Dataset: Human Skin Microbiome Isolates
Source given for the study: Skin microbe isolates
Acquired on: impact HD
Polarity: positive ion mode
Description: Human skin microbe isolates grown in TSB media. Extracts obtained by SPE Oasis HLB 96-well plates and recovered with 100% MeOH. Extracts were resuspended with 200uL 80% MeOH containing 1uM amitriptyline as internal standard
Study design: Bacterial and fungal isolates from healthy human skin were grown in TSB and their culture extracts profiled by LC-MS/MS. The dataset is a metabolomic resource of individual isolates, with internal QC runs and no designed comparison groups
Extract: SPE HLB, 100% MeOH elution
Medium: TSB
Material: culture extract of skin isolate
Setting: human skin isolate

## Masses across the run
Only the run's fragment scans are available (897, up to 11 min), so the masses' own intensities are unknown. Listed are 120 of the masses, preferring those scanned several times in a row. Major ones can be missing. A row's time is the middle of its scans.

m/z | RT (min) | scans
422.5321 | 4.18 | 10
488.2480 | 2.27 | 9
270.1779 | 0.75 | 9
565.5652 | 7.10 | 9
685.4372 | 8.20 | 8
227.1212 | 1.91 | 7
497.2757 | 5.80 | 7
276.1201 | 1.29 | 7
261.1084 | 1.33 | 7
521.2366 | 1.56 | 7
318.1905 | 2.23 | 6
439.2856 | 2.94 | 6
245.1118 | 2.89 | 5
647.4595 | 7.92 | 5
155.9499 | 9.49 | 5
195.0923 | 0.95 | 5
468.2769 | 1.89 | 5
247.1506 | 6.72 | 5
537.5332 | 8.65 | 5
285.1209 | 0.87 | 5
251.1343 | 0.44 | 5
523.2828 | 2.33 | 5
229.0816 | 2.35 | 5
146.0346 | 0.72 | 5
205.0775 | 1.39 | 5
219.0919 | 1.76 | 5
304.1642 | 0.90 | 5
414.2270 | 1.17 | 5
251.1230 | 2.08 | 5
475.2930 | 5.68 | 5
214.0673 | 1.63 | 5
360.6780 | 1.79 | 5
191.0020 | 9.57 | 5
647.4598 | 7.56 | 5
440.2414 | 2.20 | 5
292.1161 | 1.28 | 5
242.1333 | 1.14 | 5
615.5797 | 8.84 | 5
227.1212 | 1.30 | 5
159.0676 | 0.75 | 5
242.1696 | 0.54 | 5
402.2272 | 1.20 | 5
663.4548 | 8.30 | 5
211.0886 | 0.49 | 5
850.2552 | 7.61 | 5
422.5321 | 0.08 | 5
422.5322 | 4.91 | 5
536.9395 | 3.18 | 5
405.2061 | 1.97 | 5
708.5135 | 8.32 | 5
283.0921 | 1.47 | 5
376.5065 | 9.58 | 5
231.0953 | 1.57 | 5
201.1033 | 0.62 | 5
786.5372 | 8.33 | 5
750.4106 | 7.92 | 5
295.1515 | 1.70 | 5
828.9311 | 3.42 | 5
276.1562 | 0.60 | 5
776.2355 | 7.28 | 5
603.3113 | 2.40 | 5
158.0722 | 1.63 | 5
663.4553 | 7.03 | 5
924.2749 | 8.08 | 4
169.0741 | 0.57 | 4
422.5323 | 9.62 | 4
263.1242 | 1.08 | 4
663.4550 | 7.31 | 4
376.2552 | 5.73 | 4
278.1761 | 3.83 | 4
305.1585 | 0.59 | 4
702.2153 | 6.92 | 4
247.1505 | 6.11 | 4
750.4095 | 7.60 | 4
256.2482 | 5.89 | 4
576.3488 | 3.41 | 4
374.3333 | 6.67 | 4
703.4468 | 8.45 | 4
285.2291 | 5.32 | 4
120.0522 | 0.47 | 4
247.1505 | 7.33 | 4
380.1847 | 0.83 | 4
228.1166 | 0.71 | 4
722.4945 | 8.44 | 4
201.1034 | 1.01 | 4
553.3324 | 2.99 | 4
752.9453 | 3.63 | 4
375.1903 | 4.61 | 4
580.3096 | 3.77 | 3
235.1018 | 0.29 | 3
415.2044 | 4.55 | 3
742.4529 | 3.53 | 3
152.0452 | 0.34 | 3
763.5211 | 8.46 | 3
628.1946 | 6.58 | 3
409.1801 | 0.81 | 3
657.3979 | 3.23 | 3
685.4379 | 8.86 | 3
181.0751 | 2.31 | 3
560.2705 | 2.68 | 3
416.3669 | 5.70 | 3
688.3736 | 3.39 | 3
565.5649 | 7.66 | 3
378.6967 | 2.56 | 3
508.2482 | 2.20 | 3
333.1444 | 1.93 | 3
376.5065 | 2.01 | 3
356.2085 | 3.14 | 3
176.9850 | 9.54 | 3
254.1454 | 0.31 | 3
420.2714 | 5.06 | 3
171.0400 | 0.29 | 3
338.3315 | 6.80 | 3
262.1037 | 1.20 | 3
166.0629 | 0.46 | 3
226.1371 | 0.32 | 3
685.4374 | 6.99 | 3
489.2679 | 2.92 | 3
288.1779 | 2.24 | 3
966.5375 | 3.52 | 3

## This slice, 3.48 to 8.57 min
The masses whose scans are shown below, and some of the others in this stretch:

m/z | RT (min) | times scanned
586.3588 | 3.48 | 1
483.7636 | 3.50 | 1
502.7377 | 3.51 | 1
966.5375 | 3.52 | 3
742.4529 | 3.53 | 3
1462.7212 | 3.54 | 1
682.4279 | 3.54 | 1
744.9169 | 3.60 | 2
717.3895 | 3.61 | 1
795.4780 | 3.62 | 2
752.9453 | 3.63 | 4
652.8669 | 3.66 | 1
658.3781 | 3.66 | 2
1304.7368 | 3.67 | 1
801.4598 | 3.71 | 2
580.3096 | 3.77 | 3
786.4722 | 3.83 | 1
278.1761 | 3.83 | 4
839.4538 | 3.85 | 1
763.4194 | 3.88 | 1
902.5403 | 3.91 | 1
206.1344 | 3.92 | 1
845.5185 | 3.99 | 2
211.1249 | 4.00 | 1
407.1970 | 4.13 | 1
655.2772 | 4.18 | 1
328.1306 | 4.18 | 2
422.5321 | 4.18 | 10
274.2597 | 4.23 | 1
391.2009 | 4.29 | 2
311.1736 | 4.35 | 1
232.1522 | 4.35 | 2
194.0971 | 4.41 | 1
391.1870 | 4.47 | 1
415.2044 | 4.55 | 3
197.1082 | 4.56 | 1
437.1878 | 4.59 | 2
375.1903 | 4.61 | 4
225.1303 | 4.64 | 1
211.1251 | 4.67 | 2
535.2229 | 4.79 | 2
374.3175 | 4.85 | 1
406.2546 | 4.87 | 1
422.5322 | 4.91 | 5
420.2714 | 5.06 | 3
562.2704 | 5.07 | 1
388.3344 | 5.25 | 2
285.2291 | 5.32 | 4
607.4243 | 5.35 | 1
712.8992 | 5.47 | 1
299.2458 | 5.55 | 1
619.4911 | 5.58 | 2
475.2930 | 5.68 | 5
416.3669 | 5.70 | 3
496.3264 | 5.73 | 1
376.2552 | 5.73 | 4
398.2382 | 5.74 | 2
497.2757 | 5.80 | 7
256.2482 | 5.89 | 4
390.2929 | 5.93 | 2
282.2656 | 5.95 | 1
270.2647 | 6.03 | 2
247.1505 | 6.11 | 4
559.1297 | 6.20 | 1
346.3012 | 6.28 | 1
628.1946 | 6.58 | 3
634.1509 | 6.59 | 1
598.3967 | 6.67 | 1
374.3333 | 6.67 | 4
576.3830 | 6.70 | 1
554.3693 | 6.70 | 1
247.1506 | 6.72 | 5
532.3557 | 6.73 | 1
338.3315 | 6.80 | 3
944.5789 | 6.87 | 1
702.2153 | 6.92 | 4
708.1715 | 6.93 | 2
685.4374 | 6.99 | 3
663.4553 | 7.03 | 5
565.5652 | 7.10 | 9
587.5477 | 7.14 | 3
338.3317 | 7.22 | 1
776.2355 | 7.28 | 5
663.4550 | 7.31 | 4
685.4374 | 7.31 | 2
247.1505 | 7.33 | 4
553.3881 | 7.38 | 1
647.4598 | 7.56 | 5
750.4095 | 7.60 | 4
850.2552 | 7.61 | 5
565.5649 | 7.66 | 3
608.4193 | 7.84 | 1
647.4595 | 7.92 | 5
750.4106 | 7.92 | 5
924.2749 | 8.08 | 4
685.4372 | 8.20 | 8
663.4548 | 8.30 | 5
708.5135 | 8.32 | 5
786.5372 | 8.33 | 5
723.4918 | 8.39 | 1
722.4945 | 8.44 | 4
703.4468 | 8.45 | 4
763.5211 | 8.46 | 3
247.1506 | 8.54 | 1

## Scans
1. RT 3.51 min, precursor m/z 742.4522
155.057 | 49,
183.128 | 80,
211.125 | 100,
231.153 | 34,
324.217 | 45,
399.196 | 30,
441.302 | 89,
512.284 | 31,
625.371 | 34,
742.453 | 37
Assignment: Tentative composition C38H60N7O8+. This spectrum alone may not be enough to confirm it.
Ranked candidates for C38H59N7O8 [M+H]+:
0.11 CCC(C)C(NC(=O)C(NC(=O)C1CCCN1C(=O)C(Cc1ccccc1)NC(=O)C1CCCN1C(=O)CN)C(C)CC)C(=O)NC(C(=O)O)C(C)C
0.06 CCC(C)C(NC(=O)C1CCCN1C(=O)C(Cc1ccccc1)NC(=O)C1CCCN1C(=O)CN)C(=O)NC(CC(C)C)C(=O)NC(C(=O)O)C(C)C
0.83 other
Annotated peaks:
155.057 C7H9NO3+•
399.196 C27H27O3+
441.302 C29H37N4+
625.371 C33H49N6O6+
742.453 C38H60N7O8+ (precursor)

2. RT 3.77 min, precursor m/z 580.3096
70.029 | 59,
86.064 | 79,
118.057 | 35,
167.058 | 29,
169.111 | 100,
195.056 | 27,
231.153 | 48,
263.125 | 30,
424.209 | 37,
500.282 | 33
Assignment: Fragments with one fitting formula: 70.029 C3H4NO+. Formula: undetermined. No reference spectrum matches.

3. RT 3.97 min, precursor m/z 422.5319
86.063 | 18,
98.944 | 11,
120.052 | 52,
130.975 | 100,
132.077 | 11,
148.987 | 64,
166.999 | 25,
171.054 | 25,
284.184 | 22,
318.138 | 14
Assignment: Likely inorganic or metal-containing ion. This scan alone may not settle the call.

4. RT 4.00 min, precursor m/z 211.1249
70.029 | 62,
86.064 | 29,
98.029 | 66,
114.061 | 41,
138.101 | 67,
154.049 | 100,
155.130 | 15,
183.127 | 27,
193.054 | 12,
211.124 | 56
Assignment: Formula: undetermined. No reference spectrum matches.

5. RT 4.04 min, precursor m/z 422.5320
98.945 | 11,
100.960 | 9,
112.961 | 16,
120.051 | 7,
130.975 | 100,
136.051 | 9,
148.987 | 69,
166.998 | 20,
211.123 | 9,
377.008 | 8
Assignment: Likely inorganic or metal-containing ion.

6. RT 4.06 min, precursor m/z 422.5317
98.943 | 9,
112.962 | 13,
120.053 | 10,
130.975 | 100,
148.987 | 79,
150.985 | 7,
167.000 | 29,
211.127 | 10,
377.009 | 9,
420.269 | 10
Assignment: Likely inorganic or metal-containing ion.

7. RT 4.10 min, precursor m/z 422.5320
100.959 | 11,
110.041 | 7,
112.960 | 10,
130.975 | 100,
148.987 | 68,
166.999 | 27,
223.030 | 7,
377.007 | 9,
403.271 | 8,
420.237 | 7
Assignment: Likely inorganic or metal-containing ion.

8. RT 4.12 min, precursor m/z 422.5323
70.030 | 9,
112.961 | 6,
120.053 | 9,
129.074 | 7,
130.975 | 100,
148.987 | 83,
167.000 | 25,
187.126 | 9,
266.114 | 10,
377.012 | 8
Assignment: Likely inorganic or metal-containing ion.

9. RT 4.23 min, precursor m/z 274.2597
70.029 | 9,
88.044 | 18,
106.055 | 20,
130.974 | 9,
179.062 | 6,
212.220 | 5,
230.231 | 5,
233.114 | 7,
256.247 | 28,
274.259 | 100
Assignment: Neutral losses: H2O to 256.247. Fragments with one fitting formula: 70.029 C3H4NO+. Formula: undetermined. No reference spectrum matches.

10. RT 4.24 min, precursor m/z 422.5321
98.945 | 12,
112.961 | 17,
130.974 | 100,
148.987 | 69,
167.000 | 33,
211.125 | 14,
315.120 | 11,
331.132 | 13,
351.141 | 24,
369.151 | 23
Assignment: Likely inorganic or metal-containing ion. This scan alone may not settle the call.

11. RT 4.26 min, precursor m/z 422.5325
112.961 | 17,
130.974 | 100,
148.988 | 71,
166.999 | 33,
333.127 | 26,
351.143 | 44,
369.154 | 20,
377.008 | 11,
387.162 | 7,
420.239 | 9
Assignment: Likely inorganic or metal-containing ion. This scan alone may not settle the call.

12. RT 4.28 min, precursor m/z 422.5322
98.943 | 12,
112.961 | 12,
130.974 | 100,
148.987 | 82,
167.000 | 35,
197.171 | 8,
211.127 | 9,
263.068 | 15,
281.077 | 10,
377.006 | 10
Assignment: Likely inorganic or metal-containing ion.

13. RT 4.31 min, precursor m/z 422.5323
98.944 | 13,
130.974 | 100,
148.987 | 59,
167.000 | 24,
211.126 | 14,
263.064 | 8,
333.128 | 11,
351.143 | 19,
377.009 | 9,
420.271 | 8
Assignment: Likely inorganic or metal-containing ion.

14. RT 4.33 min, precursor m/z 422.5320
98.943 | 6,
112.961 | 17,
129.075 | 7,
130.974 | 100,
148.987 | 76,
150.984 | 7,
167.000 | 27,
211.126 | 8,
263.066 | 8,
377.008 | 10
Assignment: Likely inorganic or metal-containing ion.

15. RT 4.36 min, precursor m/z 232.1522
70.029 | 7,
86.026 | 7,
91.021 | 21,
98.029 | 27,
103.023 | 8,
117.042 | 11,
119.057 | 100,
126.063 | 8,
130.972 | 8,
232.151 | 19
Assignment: Fragments with one fitting formula: 70.029 C3H4NO+. Formula: undetermined. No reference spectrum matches.

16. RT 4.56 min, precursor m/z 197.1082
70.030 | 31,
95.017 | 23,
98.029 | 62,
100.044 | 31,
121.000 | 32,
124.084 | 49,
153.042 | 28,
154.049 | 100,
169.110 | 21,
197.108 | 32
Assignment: Formula: undetermined. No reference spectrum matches.

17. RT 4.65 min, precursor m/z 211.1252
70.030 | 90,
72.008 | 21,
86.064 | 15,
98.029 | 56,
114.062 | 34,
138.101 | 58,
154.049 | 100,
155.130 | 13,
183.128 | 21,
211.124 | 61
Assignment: Formula: undetermined. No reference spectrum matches.

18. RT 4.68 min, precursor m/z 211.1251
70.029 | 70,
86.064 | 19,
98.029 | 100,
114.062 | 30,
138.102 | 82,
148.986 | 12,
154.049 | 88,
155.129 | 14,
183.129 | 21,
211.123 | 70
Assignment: Neutral losses: CO to 183.129. Formula: undetermined. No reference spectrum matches.

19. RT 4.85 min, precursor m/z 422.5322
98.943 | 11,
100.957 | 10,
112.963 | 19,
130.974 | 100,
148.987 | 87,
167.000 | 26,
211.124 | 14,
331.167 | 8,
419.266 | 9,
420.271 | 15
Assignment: Likely inorganic or metal-containing ion.

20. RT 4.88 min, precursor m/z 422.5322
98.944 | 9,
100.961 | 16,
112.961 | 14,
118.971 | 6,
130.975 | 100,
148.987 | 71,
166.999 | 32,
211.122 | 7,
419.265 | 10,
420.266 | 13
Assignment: Likely inorganic or metal-containing ion.

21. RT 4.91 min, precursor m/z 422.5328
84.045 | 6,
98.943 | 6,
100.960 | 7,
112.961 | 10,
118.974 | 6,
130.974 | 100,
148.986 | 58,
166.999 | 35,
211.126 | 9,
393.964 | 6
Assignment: Likely inorganic or metal-containing ion.

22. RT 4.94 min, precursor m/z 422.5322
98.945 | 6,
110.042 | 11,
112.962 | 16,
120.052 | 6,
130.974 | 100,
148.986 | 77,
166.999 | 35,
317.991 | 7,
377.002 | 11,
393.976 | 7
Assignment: Likely inorganic or metal-containing ion.

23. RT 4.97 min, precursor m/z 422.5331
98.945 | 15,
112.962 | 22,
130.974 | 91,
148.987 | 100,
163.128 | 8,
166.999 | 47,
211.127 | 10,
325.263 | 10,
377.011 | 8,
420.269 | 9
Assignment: Likely inorganic or metal-containing ion.

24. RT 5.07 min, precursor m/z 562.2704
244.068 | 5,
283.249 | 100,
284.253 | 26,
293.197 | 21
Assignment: Formula: undetermined. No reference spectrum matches.

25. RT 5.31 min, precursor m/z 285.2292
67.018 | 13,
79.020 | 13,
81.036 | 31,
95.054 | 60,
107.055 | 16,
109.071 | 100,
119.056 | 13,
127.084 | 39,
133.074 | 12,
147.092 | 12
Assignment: Fragments with one fitting formula: 67.018 C4H3O+. Formula: undetermined. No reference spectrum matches.

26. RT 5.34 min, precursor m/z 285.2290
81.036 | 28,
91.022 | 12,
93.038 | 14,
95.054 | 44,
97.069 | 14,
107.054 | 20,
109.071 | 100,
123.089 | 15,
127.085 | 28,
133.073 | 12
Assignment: Formula: undetermined. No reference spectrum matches.

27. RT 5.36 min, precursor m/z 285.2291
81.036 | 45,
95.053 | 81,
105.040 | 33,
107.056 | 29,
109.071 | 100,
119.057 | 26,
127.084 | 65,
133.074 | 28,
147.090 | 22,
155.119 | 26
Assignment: Formula: undetermined. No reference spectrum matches.

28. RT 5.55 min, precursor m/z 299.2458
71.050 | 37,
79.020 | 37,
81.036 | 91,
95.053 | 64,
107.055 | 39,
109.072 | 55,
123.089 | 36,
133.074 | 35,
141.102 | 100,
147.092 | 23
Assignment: Fragments with one fitting formula: 71.050 C4H7O+. Formula: undetermined. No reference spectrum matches.

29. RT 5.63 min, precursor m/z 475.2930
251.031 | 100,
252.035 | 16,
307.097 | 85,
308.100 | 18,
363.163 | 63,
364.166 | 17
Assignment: Tentative composition C26H35N8O+. Another ion of the same compound would help confirm this. Much of the strong signal is not assigned to this ion.

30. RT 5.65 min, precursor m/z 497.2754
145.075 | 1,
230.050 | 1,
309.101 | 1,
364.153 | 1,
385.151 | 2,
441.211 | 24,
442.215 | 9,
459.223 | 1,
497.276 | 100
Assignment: Tentative composition C26H34N8NaO+. This scan alone may not settle the call.
Annotated peaks:
364.153 C21H19N5Na+
441.211 C22H26N8NaO+
497.276 C26H34N8NaO+ (precursor)

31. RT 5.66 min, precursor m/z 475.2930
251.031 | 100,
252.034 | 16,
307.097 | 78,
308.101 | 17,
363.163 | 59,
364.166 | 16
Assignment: Tentative composition C26H35N8O+. Another ion of the same compound would help confirm this. Much of the strong signal is not assigned to this ion.

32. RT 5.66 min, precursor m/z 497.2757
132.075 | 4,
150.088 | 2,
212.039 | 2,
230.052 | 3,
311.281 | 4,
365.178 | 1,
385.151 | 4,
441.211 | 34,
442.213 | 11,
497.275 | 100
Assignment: Tentative composition C26H34N8NaO+. This scan alone may not settle the call.
Annotated peaks:
150.088 C7H13NNaO+
385.151 C18H18N8NaO+
441.211 C22H26N8NaO+
497.275 C26H34N8NaO+ (precursor)

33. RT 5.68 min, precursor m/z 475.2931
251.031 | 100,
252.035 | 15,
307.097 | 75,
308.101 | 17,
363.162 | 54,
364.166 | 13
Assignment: Tentative composition C26H35N8O+. Another ion of the same compound would help confirm this. Much of the strong signal is not assigned to this ion.

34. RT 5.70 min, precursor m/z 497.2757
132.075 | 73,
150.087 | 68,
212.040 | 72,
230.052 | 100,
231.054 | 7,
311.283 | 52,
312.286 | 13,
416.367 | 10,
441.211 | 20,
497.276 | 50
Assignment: Tentative composition C26H34N8NaO+. This scan alone may not settle the call.

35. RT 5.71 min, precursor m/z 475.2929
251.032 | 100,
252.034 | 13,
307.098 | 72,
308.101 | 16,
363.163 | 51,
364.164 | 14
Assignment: Tentative composition C26H35N8O+. Another ion of the same compound would help confirm this. Much of the strong signal is not assigned to this ion.

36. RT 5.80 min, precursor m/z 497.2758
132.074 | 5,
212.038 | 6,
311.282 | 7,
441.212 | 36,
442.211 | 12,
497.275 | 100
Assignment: Tentative composition C27H37N4O5+. This scan alone may not settle the call.
Annotated peaks:
441.212 C23H29N4O5+
497.275 C27H37N4O5+ (precursor)

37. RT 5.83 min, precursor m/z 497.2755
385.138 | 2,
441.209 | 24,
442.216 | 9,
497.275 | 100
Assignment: Tentative composition C27H37N4O5+. This scan alone may not settle the call.

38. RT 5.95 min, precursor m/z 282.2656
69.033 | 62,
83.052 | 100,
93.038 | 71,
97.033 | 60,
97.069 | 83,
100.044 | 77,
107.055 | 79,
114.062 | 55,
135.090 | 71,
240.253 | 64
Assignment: Fragments with one fitting formula: 69.033 C4H5O+. Formula: undetermined. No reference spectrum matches.

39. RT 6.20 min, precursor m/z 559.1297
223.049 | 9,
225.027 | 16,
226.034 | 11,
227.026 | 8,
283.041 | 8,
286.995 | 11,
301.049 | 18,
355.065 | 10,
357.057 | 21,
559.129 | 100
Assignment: Tentative composition C26H25ClN6NaO3S+. This scan alone may not settle the call.
Ranked candidates for C26H25ClN6O3S [M+Na]+:
0.08 N#CCCN(C1CCCC1)S(=O)(=O)c1ccc(Nc2ncc3c(n2)-c2ccc(Cl)cc2NC(=O)C3)cc1
0.03 [C-]#[N+]CCN(C1CCCC1)S(=O)(=O)c1ccc(Nc2ncc3c(n2)-c2ccc(Cl)cc2NC(=O)C3)cc1
0.89 other
Annotated peaks:
226.034 C8H5N5NaO2+
283.041 C11H12ClN4OS+
559.129 C26H25ClN6NaO3S+ (precursor)

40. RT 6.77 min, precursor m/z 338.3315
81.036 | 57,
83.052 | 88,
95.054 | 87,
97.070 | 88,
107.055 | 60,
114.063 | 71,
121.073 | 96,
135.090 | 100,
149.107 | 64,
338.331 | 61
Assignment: Formula: undetermined. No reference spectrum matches.

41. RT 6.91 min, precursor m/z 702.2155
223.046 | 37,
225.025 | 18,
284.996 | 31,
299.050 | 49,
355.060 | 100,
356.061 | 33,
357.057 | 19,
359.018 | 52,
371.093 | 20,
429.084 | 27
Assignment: Formula candidates: C32H36N3O15+, score 0.31. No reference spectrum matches.

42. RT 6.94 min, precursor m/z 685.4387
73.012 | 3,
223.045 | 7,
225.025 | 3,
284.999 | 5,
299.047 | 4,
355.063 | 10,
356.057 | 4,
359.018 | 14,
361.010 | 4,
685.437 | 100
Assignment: Tentative composition C42H63NaO4P+. Another ion of the same compound would help confirm this.

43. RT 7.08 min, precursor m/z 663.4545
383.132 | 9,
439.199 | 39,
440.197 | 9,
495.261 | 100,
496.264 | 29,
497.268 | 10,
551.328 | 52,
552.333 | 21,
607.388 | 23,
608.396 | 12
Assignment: The ion is C42H64O4P+. This scan alone may not settle the call.

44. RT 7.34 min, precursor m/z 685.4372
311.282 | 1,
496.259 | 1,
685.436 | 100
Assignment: Tentative composition C37H67O7P2+. This scan alone may not settle the call.

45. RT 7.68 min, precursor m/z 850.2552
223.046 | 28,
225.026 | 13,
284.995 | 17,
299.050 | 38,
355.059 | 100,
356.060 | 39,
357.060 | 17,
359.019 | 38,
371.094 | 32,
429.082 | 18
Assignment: Tentative composition C42H44NO18+. Another ion of the same compound would help confirm this.
Annotated peaks:
225.026 C9H7NO6+•
356.060 C11H16O13+•
357.060 C18H13O8+
429.082 C21H17O10+

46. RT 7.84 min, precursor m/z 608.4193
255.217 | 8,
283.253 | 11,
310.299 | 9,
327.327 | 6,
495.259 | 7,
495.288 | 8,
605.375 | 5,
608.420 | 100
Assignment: Tentative composition C31H64NO6P2+. This scan alone may not settle the call.

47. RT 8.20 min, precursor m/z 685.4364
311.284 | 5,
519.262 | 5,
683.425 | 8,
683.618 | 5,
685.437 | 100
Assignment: The ion is C42H63NaO4P+. Another ion of the same compound would help confirm this.

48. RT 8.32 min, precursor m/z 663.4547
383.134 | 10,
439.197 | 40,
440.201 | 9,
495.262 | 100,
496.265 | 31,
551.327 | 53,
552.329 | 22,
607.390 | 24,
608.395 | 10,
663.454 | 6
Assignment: The ion is C42H64O4P+. This scan alone may not settle the call.

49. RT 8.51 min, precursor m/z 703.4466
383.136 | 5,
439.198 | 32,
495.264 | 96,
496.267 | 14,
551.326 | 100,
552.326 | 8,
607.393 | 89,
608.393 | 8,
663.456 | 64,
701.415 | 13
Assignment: Tentative composition C42H65NaO5P+.
Annotated peaks:
551.326 C32H49NaO4P+
607.393 C38H56O4P+
663.456 C42H64O4P+

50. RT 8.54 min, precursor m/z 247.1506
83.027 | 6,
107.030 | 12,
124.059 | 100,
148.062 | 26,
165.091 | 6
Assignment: Formula: undetermined. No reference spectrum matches.

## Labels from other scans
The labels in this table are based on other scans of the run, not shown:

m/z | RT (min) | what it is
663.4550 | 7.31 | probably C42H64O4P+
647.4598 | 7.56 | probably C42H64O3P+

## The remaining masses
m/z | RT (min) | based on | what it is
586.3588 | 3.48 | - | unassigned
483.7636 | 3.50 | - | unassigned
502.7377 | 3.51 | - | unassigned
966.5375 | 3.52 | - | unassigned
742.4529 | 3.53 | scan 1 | tentatively C38H60N7O8+
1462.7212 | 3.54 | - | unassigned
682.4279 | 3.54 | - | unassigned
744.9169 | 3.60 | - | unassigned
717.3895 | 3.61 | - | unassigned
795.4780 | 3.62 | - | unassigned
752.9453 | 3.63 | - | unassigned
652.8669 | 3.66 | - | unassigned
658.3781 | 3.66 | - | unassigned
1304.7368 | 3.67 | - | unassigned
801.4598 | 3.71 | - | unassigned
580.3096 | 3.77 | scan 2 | unassigned
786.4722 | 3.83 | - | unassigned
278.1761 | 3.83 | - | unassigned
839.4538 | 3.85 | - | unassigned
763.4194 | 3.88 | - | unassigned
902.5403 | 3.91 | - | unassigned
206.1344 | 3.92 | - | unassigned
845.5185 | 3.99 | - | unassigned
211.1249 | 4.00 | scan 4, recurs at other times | unassigned (perhaps background, or a peak's tail)
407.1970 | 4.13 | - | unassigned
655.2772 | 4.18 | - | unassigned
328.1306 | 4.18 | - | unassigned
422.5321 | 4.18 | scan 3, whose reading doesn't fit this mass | unassigned
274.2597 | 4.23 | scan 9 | unassigned
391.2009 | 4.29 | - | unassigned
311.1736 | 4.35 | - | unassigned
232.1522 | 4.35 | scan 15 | unassigned
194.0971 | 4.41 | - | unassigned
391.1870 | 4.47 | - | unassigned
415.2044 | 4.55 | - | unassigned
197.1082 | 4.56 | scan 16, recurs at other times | unassigned (perhaps background, or a peak's tail)
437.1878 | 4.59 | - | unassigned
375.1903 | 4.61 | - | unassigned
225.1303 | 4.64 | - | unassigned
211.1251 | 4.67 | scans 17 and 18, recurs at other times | unassigned (perhaps background, or a peak's tail)
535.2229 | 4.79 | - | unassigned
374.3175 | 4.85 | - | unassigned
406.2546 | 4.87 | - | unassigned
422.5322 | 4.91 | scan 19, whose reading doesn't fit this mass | unassigned
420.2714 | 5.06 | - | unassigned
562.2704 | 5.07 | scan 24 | unassigned
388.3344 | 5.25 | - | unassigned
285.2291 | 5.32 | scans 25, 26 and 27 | unassigned
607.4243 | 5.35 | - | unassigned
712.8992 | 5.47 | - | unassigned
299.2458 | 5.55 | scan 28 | unassigned
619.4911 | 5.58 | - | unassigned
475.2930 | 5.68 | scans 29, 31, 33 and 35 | tentatively C26H35N8O+ (the spectrum may be mixed)
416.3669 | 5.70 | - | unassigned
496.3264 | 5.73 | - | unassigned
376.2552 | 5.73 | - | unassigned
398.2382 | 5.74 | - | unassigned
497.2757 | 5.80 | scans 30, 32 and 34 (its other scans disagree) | tentatively C26H34N8NaO+
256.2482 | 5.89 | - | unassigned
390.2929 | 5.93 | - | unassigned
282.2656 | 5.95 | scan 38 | unassigned
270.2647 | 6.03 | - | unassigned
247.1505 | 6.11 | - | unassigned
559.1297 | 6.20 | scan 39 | tentatively C26H25ClN6NaO3S+
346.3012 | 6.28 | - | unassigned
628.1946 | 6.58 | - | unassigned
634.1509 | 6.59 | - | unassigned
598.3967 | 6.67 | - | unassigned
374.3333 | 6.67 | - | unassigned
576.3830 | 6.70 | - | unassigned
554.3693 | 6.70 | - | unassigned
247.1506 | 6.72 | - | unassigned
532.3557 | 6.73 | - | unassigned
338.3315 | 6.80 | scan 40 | unassigned
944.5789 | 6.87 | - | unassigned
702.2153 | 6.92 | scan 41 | unassigned
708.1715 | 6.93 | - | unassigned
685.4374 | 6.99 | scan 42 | tentatively C42H63NaO4P+
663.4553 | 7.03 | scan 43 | probably C42H64O4P+
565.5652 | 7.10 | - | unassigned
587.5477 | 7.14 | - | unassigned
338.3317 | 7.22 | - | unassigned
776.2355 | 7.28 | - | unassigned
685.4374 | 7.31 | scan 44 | tentatively C37H67O7P2+
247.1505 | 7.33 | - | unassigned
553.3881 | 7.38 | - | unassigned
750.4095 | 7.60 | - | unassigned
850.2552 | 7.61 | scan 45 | tentatively C42H44NO18+
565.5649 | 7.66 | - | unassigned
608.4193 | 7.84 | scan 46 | tentatively C31H64NO6P2+
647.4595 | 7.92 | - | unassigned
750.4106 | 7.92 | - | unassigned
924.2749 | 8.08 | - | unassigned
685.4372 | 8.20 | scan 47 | probably C42H63NaO4P+
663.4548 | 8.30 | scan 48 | probably C42H64O4P+
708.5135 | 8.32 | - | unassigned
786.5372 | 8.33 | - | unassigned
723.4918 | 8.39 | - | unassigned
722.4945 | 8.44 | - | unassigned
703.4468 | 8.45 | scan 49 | tentatively C42H65NaO5P+
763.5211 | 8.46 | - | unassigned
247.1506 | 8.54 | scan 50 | unassigned